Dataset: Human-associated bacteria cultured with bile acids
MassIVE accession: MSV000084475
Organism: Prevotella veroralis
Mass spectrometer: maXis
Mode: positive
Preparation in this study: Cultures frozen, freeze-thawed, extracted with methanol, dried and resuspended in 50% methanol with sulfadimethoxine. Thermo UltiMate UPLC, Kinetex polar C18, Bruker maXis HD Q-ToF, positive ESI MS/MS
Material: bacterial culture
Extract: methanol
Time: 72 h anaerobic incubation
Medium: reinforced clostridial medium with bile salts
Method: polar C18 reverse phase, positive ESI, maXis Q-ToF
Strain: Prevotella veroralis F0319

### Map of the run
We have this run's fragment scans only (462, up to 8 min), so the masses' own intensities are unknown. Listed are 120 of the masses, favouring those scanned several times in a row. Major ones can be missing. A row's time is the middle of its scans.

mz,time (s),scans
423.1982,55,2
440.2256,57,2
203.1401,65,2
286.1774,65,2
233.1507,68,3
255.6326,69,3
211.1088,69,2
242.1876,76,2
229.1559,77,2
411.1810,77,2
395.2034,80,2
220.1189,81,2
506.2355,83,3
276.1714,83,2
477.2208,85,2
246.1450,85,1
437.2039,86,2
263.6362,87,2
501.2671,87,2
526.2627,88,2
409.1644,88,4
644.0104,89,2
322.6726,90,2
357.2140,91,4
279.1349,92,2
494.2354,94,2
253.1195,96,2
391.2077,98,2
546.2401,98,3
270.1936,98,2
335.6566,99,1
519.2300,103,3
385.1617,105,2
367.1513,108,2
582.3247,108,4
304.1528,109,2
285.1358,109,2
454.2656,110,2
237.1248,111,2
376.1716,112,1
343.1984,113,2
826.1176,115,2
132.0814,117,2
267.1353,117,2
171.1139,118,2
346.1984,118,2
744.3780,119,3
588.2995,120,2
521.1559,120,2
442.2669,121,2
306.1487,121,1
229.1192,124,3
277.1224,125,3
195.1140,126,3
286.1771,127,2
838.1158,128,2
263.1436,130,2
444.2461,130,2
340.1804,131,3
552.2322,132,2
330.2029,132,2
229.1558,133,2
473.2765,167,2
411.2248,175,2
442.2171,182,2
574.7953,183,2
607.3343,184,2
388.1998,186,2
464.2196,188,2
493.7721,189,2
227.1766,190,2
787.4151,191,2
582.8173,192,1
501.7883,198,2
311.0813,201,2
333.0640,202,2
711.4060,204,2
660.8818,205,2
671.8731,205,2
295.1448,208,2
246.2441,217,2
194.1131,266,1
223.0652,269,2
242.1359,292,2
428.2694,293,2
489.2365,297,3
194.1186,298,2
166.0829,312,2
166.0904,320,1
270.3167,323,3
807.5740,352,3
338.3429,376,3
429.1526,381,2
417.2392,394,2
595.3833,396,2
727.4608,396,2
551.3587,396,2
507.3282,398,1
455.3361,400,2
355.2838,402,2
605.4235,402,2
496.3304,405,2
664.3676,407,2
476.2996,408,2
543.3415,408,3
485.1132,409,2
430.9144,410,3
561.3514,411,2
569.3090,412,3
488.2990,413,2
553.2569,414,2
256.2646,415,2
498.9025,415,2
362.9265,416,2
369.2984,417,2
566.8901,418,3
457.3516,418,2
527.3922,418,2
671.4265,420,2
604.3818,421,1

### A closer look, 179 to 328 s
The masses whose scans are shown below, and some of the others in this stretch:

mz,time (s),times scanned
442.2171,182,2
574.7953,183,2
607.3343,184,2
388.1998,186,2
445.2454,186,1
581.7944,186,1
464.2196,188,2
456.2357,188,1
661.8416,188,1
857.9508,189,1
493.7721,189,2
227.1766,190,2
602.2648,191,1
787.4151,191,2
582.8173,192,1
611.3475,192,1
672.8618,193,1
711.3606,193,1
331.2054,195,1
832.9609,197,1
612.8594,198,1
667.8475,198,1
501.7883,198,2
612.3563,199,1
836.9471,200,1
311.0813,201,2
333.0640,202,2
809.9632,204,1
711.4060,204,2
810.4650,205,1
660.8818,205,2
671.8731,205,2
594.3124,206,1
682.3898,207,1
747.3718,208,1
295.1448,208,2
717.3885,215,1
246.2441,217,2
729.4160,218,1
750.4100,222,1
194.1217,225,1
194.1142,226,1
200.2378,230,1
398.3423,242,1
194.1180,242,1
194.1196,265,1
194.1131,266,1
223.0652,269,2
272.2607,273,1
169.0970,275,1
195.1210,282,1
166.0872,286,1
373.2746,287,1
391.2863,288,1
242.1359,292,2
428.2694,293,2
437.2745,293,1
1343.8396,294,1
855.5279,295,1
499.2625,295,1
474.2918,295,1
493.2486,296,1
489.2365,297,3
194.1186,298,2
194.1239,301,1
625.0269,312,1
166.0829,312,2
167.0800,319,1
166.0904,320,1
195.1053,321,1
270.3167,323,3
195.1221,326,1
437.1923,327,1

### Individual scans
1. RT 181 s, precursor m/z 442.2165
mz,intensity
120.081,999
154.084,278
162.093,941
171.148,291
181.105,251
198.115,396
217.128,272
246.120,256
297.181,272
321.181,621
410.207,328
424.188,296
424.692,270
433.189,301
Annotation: Small ions: 120.081 C8H10N+. Possible markers: 120.081 (phenylalanine immonium). Formula: undetermined. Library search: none.

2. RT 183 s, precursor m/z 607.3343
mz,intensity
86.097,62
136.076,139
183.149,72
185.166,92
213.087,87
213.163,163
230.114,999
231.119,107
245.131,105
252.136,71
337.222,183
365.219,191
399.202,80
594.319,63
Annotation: Small ions: 136.076 C8H10NO+, 86.097 C5H12N+. Formula: undetermined. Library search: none.

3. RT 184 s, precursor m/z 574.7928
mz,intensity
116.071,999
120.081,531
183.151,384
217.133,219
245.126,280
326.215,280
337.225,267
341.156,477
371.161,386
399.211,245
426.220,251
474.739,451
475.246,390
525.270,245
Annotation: Small ions: 120.081 C8H10N+, 116.071 C5H10NO2+. Possible markers: 120.081 (phenylalanine immonium). Formula: undetermined. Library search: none.

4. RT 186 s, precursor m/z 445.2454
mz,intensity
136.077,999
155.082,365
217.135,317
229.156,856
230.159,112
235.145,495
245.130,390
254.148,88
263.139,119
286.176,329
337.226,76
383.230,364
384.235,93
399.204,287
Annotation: Neutral losses: C2H6O to 399.204. Small ions: 136.077 C8H10NO+. Possible markers: 136.077 (tyrosine immonium). Formula: undetermined. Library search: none.

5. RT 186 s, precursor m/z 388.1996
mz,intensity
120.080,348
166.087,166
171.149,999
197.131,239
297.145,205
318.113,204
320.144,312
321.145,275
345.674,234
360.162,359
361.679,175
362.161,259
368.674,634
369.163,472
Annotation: Small ions: 166.087 C9H12NO2+, 120.080 C8H10N+. Possible markers: 120.080 (phenylalanine immonium). Formula: undetermined. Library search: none.

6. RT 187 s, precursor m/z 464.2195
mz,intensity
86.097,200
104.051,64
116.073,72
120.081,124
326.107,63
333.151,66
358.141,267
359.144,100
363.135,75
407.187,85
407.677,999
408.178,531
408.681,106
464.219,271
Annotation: Small ions: 120.081 C8H10N+, 86.097 C5H12N+. Possible markers: 86.097 (leucine or isoleucine immonium). Formula: undetermined. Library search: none.

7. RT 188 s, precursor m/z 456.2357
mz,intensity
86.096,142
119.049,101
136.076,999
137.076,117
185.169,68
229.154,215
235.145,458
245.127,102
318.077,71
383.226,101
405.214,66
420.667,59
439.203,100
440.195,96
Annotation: Small ions: 136.076 C8H10NO+, 86.096 C5H12N+. Possible markers: 136.076 (tyrosine immonium). Formula: undetermined. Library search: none.

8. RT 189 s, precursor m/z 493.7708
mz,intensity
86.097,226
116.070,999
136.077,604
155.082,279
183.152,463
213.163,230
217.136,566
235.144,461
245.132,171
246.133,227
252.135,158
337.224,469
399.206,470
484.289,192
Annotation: Small ions: 136.077 C8H10NO+, 116.070 C5H10NO2+, 86.097 C5H12N+. Possible markers: 136.077 (tyrosine immonium), 86.097 (leucine or isoleucine immonium). Formula: undetermined. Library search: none.

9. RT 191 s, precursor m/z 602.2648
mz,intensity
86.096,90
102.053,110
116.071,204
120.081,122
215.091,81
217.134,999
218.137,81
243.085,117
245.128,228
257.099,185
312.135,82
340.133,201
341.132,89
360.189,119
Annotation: Ion C29H40N5O7S+, likely [M+H]+ of C29H39N5O7S; structure open. A better scan would help confirm this. Confidence 0.86.
Peak assignments: 341.132 C19H21N2O2S+; 340.133 C15H22N3O4S+; 257.099 C16H17OS+; 245.128 C14H17N2O2+; 243.085 C15H15OS+; 217.134 C13H17N2O+; 215.091 C10H15O5+; 120.081 C8H10N+; 116.071 C5H10NO2+; 86.096 C5H12N+
Ranked candidates for C29H39N5O7S [M+H]+: CSCCC(NC(=O)C1CCC(=O)N1)C(=O)N1CCCC1C(=O)NC(Cc1ccccc1)C(=O)N1CCCC1C(=O)O (in silico) 18%; none of these 82%

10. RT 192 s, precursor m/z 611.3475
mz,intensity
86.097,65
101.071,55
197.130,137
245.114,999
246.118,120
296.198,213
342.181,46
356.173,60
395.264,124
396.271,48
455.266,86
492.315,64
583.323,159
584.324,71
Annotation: Small ions: 101.071 C4H9N2O+, 86.097 C5H12N+. Formula: undetermined. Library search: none.

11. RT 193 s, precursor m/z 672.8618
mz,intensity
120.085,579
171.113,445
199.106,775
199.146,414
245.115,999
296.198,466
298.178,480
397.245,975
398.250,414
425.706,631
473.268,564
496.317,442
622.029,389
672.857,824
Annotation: Formula: undetermined. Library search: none.

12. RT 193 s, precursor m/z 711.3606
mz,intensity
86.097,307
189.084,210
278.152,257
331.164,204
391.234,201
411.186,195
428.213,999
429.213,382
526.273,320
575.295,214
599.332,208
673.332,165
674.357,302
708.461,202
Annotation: Small ions: 86.097 C5H12N+. Possible markers: 86.097 (leucine or isoleucine immonium). Formula: undetermined. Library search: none.

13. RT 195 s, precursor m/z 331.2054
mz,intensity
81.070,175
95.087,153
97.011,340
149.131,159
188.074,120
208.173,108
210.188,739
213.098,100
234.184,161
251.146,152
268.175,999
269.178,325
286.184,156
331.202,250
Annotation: Neutral losses: CH3NO to 286.184. Small ions: 81.070 C6H9+. Formula: undetermined. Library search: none.

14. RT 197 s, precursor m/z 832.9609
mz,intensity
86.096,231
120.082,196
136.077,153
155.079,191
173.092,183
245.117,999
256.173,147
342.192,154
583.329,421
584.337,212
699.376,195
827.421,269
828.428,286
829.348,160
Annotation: Small ions: 173.092 C7H13N2O3+, 86.096 C5H12N+. Possible markers: 86.096 (leucine or isoleucine immonium). Formula: undetermined. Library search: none.

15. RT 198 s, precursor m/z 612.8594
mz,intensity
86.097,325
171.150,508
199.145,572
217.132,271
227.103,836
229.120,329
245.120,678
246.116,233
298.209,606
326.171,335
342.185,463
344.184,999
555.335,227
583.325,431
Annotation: Small ions: 171.150 C9H19N2O+, 86.097 C5H12N+. Possible markers: 86.097 (leucine or isoleucine immonium). Formula: undetermined. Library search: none.

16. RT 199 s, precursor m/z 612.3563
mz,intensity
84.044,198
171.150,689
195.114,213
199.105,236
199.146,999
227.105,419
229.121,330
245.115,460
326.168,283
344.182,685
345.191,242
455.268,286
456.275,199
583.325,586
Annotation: Small ions: 171.150 C9H19N2O+, 84.044 C4H6NO+. Possible markers: 84.044 (glutamate or glutamine fragment). Formula: undetermined. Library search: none.

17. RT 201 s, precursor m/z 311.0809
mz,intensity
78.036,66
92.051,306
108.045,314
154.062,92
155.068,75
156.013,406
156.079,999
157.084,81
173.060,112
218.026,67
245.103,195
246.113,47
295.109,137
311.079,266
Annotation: Likely Sulfadimethoxine, COc1cc(NS(=O)(=O)c2ccc(N)cc2)nc(OC)n1 (C12H14N4O4S, [M+H]+). Confidence 0.76. Likely class: Benzene and substituted derivatives.
Peak assignments: 311.079 C12H15N4O4S+ (precursor); 245.103 C12H13N4O2+ (H2O2S lost); 108.045 C6H6NO+; 78.036 C2H8NS+
Ranked candidates for C12H14N4O4S [M+H]+: Sulfadimethoxine, COc1cc(NS(=O)(=O)c2ccc(N)cc2)nc(OC)n1 76%; sulphamoprine, COc1cc(OC)nc(NS(=O)(=O)c2ccc(N)cc2)n1 9%; Sulfadoxine, COc1ncnc(NS(=O)(=O)c2ccc(N)cc2)c1OC 5%; none of these 10%

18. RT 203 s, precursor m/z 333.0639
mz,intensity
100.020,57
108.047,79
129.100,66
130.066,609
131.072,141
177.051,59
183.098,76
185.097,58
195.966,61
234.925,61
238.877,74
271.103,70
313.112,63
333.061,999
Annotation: Elutes with scan 17, and together they fit one molecule, C12H14N4O4S, as [M+H]+ there and [M+Na]+ here. Likely Sulfadimethoxine, COc1cc(NS(=O)(=O)c2ccc(N)cc2)nc(OC)n1 or a close isomer (C12H14N4O4S, [M+Na]+). This ion alone may not settle the call. Confidence 0.74.
Peak assignments: 333.061 C12H14N4NaO4S+ (precursor); 130.066 C9H8N+; 108.047 C3H10NOS+

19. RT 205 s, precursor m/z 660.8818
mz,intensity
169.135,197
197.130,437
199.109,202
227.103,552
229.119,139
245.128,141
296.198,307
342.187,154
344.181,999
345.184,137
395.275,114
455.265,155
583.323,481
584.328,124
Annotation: Small ions: 169.135 C9H17N2O+. Formula: undetermined. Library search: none.

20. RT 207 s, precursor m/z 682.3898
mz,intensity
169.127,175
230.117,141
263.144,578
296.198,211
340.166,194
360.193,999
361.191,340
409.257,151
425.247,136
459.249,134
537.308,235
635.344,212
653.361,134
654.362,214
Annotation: Formula: undetermined. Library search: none.

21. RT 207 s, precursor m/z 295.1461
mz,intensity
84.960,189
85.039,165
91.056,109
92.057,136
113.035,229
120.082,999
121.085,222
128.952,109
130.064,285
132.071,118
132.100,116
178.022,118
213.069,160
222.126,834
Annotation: Best ion formula, uncertain: C18H19N2O2+. A better scan would help confirm this.

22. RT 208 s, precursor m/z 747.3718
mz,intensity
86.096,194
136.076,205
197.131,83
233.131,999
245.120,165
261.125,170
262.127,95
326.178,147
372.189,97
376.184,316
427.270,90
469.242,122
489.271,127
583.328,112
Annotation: Ion C39H51N6O9+, likely [M+H]+ of C39H50N6O9; structure open. A better scan would help confirm this. Confidence 0.80.
Peak assignments: 489.271 C25H37N4O6+; 261.125 C14H17N2O3+; 136.076 C8H10NO+; 86.096 C5H12N+

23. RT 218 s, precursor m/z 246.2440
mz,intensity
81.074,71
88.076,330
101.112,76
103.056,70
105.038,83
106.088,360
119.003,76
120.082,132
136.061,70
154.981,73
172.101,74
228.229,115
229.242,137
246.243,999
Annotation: The ion is C14H32NO2+. A better scan would help confirm this.

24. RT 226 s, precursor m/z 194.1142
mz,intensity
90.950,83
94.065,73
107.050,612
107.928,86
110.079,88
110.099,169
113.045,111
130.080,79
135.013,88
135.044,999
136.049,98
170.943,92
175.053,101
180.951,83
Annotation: Formula: undetermined. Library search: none.

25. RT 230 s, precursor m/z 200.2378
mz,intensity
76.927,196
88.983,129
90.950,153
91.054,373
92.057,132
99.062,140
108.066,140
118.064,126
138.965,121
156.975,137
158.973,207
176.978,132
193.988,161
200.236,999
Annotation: The ion is C13H30N+. A better scan would help confirm this. Much of the strong signal is not assigned to this ion.

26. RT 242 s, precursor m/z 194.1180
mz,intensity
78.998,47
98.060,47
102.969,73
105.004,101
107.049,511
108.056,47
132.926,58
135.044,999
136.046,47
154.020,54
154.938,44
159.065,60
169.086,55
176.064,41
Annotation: The ion is C11H16NO2+. A better scan would help confirm this. Confidence 0.98.
Peak assignments: 135.044 C8H7O2+ (C3H9N lost); 107.049 C7H7O+ (C4H9NO lost); 98.060 C5H8NO+ (C6H8O lost)
Ranked candidates: (4-carboxyphenyl)methyl-trimethylazanium, C[N+](C)(C)Cc1ccc(C(=O)O)cc1 as [M]+ 13%; 2-phenyl-2-(trimethylazaniumyl)acetate, C[N+](C)(C)C(C(=O)[O-])c1ccccc1 as [M+H]+ 3%; C[N+](C)(C)CC(=O)c1ccc(O)cc1 as [M]+ (in silico) 3%; none of these 81%

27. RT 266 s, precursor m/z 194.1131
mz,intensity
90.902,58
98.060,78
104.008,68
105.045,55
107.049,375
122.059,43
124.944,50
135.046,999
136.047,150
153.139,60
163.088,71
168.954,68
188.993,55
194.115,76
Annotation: Formula: undetermined. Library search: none.

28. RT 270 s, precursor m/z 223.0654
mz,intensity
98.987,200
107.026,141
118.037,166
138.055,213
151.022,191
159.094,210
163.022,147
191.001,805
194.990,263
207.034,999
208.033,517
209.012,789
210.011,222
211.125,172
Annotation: Best ion formula, uncertain: C9H19S3+. A better scan would help confirm this. Much of the strong signal is not assigned to this ion.

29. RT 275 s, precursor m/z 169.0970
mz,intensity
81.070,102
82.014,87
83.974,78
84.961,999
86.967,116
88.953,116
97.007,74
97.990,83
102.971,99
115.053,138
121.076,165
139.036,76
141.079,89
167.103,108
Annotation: Best ion formula, uncertain: C8H13N2O2+. Much of the strong signal is not assigned to this ion.

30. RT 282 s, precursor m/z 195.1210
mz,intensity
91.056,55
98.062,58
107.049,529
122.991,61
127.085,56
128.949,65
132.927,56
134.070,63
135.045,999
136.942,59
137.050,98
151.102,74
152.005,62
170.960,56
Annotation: The ion is C11H16NO2+. What was isolated is the M+1 isotope of that ion. Confidence 0.98.

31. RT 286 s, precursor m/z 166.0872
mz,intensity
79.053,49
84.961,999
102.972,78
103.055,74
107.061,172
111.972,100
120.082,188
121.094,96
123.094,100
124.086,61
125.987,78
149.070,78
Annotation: The ion is C9H12NO2+. Much of the strong signal is not assigned to this ion.

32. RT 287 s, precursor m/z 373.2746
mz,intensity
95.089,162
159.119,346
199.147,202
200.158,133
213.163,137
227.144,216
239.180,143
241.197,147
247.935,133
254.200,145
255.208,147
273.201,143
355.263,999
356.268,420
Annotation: The ion is C24H37O3+.

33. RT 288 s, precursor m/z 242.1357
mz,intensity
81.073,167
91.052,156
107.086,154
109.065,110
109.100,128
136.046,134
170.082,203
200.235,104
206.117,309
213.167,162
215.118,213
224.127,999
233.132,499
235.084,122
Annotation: Formula: undetermined. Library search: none.

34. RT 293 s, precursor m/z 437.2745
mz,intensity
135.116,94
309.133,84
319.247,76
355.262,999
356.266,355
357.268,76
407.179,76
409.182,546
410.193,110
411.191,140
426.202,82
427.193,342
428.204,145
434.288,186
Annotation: Best ion formula, uncertain: C25H41O4S+. A better scan would help confirm this. Much of the strong signal is not assigned to this ion.

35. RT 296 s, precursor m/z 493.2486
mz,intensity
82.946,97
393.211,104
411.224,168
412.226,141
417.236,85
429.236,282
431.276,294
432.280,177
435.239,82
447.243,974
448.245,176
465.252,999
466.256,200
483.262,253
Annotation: Neutral losses: CO to 465.252, CH2O2 to 447.243. Formula: undetermined. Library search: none.

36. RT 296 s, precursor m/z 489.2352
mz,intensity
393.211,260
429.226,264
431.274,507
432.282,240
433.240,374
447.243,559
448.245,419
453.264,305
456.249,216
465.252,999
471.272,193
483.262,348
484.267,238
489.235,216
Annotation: Formula: undetermined. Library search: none.

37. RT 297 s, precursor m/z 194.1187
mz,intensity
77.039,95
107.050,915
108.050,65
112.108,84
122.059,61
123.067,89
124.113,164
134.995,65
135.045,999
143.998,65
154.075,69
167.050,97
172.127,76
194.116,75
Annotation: The ion is C11H16NO2+. A better scan would help confirm this.

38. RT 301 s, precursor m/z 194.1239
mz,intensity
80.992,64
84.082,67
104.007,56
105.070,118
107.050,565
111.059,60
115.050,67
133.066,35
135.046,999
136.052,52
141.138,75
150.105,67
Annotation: Formula: undetermined. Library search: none.

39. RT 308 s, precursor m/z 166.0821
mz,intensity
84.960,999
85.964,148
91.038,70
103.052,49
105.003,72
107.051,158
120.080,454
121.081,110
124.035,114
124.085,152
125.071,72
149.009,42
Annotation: Neutral losses: C3H6 to 124.035. Small ions: 91.038 C3H7O3+. Formula: undetermined. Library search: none.

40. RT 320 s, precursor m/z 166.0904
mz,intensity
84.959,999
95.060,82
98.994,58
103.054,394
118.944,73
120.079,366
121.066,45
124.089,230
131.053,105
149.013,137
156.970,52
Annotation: Neutral losses: H2O + NH3 to 131.053. Formula: undetermined. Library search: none.

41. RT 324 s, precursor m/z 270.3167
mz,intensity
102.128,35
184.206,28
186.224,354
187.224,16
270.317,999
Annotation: The ion is C18H40N+. A better scan would help confirm this.

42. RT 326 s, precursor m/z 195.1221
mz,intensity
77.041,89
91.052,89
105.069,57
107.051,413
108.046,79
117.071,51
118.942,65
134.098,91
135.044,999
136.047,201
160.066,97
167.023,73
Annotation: The ion is C11H16NO2+. What was isolated is the M+1 isotope of that ion. Confidence 0.94.

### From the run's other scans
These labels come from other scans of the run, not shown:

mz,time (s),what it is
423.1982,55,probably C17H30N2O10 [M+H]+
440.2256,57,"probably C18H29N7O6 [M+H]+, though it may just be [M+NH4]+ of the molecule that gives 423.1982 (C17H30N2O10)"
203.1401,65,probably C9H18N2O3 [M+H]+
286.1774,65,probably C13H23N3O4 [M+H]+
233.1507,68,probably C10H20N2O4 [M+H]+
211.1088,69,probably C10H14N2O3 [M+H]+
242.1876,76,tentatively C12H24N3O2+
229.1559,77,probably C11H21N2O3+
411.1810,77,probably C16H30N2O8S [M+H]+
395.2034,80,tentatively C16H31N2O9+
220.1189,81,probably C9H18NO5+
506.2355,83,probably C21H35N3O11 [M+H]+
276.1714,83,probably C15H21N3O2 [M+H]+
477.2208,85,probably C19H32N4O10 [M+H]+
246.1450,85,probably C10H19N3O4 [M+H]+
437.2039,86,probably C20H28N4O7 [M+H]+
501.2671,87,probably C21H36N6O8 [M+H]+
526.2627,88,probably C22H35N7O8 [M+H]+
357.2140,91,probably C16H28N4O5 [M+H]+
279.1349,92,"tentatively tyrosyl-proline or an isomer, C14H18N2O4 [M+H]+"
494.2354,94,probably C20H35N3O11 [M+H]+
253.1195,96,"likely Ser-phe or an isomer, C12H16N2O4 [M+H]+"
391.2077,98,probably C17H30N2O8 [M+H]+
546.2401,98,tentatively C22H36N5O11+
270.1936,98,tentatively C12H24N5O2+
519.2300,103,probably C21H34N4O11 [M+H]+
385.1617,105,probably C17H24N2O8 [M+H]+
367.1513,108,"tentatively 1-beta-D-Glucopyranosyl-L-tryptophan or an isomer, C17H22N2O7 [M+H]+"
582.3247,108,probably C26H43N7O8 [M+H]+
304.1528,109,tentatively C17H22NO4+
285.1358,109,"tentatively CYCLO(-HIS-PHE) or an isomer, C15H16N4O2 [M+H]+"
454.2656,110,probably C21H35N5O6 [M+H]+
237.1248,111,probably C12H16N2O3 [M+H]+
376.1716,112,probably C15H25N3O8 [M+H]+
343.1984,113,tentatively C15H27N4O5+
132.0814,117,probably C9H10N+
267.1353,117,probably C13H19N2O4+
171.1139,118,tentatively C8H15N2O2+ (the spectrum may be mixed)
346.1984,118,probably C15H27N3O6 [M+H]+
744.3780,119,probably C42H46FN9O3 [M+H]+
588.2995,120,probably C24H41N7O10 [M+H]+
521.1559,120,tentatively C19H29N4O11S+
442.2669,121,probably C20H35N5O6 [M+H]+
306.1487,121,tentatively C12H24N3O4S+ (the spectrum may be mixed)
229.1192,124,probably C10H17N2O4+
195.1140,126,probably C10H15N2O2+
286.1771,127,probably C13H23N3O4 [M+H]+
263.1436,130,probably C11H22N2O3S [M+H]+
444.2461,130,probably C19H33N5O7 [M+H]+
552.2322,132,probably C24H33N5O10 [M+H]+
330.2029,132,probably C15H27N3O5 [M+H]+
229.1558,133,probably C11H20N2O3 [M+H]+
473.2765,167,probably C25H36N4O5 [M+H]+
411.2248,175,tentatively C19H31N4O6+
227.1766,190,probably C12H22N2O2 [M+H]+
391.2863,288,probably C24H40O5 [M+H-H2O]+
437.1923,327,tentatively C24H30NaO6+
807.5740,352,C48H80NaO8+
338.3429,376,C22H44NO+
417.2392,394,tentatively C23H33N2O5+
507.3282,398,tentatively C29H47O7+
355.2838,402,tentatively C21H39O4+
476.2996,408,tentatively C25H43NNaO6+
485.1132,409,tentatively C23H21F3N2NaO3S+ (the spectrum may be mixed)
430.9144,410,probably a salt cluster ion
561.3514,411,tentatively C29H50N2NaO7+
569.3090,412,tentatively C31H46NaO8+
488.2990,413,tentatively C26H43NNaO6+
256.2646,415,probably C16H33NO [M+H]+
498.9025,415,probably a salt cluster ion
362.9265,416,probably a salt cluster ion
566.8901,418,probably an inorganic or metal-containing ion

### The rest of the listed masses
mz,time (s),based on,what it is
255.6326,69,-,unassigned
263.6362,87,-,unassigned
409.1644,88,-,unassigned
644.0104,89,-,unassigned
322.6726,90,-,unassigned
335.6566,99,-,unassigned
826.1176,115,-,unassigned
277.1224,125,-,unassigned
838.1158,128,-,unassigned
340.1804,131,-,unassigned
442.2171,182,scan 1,unassigned
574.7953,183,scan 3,unassigned
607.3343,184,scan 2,unassigned
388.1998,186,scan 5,unassigned
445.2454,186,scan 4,unassigned
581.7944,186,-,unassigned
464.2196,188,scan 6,unassigned
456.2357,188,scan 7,unassigned
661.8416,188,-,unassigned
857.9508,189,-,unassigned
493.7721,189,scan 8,unassigned
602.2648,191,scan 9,probably C29H39N5O7S [M+H]+
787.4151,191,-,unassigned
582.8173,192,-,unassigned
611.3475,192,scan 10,unassigned
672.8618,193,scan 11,unassigned
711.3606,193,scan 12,unassigned
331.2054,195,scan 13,unassigned
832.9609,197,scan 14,unassigned
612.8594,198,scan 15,unassigned
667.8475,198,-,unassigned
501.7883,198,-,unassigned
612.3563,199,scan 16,unassigned
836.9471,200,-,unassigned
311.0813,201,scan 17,"likely Sulfadimethoxine, C12H14N4O4S [M+H]+, often an added standard"
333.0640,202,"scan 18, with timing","probably [M+Na]+ of the molecule that gives 311.0813 (likely Sulfadimethoxine), often an added standard"
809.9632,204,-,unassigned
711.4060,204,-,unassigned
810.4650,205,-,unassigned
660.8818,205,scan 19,unassigned
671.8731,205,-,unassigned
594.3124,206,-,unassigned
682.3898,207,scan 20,unassigned
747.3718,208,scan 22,probably C39H50N6O9 [M+H]+
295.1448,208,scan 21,tentatively C18H19N2O2+
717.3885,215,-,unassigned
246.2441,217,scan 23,probably C14H32NO2+
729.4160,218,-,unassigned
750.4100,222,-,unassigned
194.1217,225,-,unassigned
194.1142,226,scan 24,unassigned
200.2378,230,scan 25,probably C13H30N+ (the spectrum may be mixed)
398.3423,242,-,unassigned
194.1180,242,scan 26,probably C11H16NO2+
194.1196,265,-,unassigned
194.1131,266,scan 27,unassigned
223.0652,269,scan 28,tentatively C9H19S3+ (the spectrum may be mixed)
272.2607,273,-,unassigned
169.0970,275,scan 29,tentatively C8H13N2O2+ (the spectrum may be mixed)
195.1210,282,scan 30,perhaps an isotope peak of C11H16NO2+
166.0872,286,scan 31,probably C9H12NO2+ (the spectrum may be mixed)
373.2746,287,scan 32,probably C24H37O3+
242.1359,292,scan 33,unassigned
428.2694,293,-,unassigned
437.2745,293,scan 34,tentatively C25H41O4S+ (the spectrum may be mixed)
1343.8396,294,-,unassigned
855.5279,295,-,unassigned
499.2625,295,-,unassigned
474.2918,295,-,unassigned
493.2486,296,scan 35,unassigned
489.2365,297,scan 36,unassigned
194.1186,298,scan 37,probably C11H16NO2+
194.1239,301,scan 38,unassigned
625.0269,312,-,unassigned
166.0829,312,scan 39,unassigned
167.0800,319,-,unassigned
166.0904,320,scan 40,unassigned
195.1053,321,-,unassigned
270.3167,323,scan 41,probably C18H40N+
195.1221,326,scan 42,perhaps an isotope peak of C11H16NO2+
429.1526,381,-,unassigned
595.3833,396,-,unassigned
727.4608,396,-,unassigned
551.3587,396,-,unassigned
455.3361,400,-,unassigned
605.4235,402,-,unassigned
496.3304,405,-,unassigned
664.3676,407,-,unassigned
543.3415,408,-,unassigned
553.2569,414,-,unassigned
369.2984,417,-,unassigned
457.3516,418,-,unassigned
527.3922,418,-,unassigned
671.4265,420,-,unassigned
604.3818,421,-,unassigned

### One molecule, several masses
- At 201 s, 2 masses probably come from one molecule, likely Sulfadimethoxine (C12H14N4O4S), often an added standard: 311.0813 [M+H]+ and 333.0640 [M+Na]+.